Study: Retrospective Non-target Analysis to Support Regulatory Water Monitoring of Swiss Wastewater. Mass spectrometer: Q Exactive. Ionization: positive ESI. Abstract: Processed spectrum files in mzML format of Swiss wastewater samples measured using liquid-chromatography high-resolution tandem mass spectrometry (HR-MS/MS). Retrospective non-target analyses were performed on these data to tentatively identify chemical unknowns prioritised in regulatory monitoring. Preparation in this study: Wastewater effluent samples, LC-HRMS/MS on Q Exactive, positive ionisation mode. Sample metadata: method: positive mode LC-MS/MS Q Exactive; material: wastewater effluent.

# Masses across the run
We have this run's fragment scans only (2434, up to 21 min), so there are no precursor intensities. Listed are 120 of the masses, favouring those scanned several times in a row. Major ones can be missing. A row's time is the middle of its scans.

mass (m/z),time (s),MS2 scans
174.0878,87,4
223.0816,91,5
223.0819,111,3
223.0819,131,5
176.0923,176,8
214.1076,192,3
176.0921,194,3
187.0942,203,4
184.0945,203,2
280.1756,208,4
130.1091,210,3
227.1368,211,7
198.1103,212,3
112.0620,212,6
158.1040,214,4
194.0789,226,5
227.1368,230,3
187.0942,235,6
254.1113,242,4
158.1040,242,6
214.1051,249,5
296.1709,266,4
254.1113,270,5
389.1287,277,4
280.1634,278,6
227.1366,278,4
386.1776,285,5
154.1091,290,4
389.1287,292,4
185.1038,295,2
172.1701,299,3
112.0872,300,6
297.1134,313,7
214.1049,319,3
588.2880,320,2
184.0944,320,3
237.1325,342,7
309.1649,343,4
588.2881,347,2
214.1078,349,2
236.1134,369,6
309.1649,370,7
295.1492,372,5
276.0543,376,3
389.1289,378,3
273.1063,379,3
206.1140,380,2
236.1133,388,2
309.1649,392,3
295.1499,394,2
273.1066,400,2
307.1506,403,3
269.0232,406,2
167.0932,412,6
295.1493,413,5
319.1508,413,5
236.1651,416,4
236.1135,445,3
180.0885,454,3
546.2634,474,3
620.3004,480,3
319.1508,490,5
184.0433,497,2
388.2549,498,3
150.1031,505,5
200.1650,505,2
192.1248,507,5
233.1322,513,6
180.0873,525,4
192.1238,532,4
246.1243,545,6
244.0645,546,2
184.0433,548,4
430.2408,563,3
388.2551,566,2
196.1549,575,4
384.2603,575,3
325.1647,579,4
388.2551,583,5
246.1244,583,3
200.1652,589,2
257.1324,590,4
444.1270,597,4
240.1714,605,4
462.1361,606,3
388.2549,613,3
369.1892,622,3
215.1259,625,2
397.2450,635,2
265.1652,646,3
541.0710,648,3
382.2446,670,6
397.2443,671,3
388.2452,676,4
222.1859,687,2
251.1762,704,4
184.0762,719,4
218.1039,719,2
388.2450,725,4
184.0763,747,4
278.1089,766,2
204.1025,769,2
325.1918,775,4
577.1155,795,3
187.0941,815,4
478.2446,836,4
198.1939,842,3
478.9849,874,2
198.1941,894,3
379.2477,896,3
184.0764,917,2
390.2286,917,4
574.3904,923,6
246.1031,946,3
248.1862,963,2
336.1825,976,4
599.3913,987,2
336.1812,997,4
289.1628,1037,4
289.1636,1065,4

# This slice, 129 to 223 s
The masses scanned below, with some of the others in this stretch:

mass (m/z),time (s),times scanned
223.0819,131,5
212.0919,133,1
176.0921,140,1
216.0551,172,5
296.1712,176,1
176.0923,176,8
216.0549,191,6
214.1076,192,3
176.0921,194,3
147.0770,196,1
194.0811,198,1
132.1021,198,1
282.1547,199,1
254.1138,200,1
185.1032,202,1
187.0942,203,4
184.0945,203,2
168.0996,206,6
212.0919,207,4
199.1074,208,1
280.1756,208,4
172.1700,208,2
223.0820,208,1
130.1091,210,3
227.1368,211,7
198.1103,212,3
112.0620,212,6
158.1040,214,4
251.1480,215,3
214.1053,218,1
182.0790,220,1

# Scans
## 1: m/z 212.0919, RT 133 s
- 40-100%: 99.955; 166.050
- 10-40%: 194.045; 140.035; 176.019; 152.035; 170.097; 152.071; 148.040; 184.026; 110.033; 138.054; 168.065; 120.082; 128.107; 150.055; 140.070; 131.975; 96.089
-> Best ion formula, uncertain: C10H14NO4+. This spectrum alone may not be enough to confirm it.
Assigned peaks:
120.082: C8H10N+ (loss of C2H4O4)
128.107: C7H14NO+ (loss of C3O3)
138.054: C7H8NO2+ (loss of C3H6O2)
140.035: C6H6NO3+ (loss of C4H8O)
140.070: C7H10NO2+ (loss of C3H4O2)
148.040: C8H6NO2+
150.055: C8H8NO2+ (loss of C2H6O2)
152.035: C7H6NO3+ (loss of C3H8O)
152.071: C8H10NO2+ (loss of C2H4O2)
166.050: C8H8NO3+ (loss of C2H6O)
168.065: C8H10NO3+ (loss of C2H4O)

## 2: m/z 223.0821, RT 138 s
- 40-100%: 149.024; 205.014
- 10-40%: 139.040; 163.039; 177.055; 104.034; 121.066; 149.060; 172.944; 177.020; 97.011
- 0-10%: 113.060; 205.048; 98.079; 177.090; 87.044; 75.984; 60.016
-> By mass alone: 113.060 C6H9O2+, 104.034 C3H6NO3+, 87.044 C4H7O2+.

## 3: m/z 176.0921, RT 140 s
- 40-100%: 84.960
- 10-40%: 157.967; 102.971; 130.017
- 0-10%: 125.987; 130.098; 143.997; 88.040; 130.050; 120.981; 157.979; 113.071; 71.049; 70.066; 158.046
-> Best ion formula, uncertain: C7H14NO4+. This spectrum alone may not be enough to confirm it. Some main peaks are unassigned, so the spectrum may be mixed.

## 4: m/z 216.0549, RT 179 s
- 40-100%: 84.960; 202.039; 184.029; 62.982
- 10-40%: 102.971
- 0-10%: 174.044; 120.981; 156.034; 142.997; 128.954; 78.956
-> Reads as calcium adduct ion (CaC7H14NO4+).

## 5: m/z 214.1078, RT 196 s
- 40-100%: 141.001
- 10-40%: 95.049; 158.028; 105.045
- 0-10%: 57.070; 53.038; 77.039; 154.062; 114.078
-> Best ion formula, uncertain: C10H16NO4+. This spectrum alone may not be enough to confirm it. Some main peaks are unassigned, so the spectrum may be mixed.

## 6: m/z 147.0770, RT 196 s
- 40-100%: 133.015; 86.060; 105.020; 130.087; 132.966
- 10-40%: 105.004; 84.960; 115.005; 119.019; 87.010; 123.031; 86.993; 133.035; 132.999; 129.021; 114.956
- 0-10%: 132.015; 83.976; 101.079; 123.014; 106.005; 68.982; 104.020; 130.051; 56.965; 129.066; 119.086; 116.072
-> C5H11N2O3+; most likely C5H10N2O3 as [M+H]+. No structure assigned. Some main peaks are unassigned, so the spectrum may be mixed.

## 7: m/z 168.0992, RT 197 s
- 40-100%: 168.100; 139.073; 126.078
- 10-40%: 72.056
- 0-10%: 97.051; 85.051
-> C5H10N7+; most likely C5H9N7 as [M+H]+. No structure assigned.

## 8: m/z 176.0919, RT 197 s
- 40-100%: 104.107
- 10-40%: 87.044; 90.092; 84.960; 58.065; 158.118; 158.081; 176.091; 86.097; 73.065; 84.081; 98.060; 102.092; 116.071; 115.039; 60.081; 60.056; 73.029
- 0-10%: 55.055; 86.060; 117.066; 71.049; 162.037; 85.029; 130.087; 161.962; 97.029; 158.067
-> Best ion formula, uncertain: C7H14NO4+.
Assigned peaks:
55.055: C4H7+
58.065: C3H8N+
60.081: C3H10N+
71.049: C4H7O+
73.029: C3H5O2+
73.065: C4H9O+
84.081: C5H10N+ (loss of C2H4O4)
85.029: C4H5O2+ (loss of C3H9NO2)
86.060: C4H8NO+ (loss of C3H6O3)
86.097: C5H12N+ (loss of C2H2O4)
87.044: C4H7O2+ (loss of C3H7NO2)
90.092: C4H12NO+ (loss of C3H2O3)
97.029: C5H5O2+
98.060: C5H8NO+ (loss of C2H6O3)
102.092: C5H12NO+ (loss of C2H2O3)
104.107: C5H14NO+ (loss of C2O3)
115.039: C5H7O3+ (loss of C2H7NO)
116.071: C5H10NO2+ (loss of C2H4O2)
130.087: C6H12NO2+ (loss of CH2O2)
158.081: C7H12NO3+ (loss of H2O)
176.091: C7H14NO4+ (precursor)

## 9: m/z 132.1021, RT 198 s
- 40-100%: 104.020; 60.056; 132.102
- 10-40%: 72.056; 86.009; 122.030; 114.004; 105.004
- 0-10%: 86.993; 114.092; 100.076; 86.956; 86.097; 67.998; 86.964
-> Composition C6H14NO2+; not identified further.

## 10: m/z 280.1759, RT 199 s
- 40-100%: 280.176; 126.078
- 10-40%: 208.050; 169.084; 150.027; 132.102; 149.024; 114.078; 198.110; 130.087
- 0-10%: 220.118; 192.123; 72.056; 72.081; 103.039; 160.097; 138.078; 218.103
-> By mass alone: 132.102 C6H14NO2+, 130.087 C6H12NO2+, 72.081 C4H10N+, 72.056 C2H6N3+.

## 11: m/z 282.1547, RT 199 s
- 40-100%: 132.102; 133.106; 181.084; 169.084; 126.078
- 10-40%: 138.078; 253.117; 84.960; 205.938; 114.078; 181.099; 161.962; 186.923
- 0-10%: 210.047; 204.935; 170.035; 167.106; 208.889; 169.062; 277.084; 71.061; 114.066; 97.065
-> By mass alone: 132.102 C6H14NO2+, 114.066 C4H8N3O+, 71.061 C3H7N2+.

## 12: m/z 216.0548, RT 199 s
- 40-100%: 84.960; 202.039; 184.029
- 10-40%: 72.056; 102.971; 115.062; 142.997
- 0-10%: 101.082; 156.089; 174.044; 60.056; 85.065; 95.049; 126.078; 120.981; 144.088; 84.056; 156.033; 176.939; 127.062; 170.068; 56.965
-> Reads as calcium adduct ion (CaC7H14NO4+).

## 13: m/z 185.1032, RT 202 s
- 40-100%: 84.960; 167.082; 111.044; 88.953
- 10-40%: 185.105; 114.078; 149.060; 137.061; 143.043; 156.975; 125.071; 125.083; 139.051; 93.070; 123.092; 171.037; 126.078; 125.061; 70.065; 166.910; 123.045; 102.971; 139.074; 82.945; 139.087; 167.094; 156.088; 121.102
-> Best ion formula, uncertain: C7H13N4O2+. This spectrum alone may not be enough to confirm it.

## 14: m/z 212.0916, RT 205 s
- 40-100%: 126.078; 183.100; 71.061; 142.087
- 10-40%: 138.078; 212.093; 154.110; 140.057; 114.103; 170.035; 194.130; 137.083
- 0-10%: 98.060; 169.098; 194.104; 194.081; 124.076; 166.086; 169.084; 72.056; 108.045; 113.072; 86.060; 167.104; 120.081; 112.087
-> Composition C10H14NO4+; not identified further. A better scan would help confirm this.

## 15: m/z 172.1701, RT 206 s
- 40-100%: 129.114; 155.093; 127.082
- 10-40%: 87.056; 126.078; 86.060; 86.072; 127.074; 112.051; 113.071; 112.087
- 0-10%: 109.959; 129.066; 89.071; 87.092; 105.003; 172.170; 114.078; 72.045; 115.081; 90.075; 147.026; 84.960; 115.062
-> Best ion formula, uncertain: C10H22NO+. This spectrum alone may not be enough to confirm it. Some main peaks are unassigned, so the spectrum may be mixed.

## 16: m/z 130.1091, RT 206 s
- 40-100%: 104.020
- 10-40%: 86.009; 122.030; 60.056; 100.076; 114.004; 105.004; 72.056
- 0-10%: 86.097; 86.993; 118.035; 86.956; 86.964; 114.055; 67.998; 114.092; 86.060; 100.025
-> Best ion formula, uncertain: C4H12N5+. This spectrum alone may not be enough to confirm it. Some main peaks are unassigned, so the spectrum may be mixed.

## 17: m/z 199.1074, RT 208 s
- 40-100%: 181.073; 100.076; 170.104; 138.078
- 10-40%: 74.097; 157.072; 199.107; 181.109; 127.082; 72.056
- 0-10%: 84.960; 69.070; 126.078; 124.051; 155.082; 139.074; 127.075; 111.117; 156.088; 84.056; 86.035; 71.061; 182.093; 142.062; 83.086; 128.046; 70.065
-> By mass alone: 170.104 C6H12N5O+, 155.082 C7H11N2O2+, 138.078 C5H8N5+, 124.051 C5H6N3O+, 100.076 C5H10NO+, 74.097 C4H12N+, 69.070 C5H9+.

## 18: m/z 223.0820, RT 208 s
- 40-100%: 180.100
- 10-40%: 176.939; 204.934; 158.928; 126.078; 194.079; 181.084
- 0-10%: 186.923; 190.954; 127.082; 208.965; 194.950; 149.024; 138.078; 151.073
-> Reads as inorganic or metal-containing ion. A better scan would help confirm this.

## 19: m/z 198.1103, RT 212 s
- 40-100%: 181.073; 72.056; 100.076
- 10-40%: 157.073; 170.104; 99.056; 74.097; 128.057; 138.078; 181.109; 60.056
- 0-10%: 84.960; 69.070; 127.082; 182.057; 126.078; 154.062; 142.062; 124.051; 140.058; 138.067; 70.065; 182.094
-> By mass alone: 170.104 C6H12N5O+, 154.062 C6H8N3O2+, 138.078 C5H8N5+, 100.076 C5H10NO+, 74.097 C4H12N+, 69.070 C5H9+.

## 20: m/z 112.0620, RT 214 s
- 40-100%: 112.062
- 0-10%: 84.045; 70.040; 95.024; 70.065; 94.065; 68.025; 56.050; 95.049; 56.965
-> Composition C3H6N5+; not identified further.

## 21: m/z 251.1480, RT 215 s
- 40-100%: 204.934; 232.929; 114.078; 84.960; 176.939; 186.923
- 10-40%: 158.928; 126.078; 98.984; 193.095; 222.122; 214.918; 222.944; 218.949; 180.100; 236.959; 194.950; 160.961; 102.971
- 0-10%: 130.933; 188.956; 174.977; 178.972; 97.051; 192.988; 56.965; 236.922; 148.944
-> Reads as inorganic or metal-containing ion.

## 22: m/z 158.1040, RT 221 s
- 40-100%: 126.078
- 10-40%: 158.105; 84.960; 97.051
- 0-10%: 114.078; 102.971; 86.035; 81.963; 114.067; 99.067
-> C5H12N5O+; most likely C5H11N5O as [M+H]+. No structure assigned.

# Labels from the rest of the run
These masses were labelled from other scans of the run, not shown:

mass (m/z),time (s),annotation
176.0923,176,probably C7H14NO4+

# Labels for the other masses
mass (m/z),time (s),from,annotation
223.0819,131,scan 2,not assigned
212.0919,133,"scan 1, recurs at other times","tentatively C10H14NO4+ (perhaps background, or a peak's tail)"
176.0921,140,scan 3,tentatively C7H14NO4+ (the spectrum may be mixed)
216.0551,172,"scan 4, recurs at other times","probably a calcium adduct ion (perhaps background, or a peak's tail)"
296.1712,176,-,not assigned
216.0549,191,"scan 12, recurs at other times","probably a calcium adduct ion (perhaps background, or a peak's tail)"
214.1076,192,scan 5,tentatively C10H16NO4+ (the spectrum may be mixed)
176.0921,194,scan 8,tentatively C7H14NO4+
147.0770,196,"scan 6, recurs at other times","probably C5H10N2O3 [M+H]+ (the spectrum may be mixed) (perhaps background, or a peak's tail)"
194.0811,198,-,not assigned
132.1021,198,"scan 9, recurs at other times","probably C6H14NO2+ (perhaps background, or a peak's tail)"
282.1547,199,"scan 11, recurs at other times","not assigned (perhaps background, or a peak's tail)"
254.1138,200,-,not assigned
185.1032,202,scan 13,tentatively C7H13N4O2+
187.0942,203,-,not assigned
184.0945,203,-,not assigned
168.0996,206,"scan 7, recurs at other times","probably C5H9N7 [M+H]+ (perhaps background, or a peak's tail)"
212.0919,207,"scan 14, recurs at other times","probably C10H14NO4+ (perhaps background, or a peak's tail)"
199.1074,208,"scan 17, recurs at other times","not assigned (perhaps background, or a peak's tail)"
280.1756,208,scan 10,not assigned
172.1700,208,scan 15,tentatively C10H22NO+ (the spectrum may be mixed)
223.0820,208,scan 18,probably an inorganic or metal-containing ion
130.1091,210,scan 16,tentatively C4H12N5+ (the spectrum may be mixed)
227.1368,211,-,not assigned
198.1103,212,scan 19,not assigned
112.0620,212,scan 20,probably C3H6N5+
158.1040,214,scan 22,probably C5H11N5O [M+H]+
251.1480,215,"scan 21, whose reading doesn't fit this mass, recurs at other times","not assigned (perhaps background, or a peak's tail)"
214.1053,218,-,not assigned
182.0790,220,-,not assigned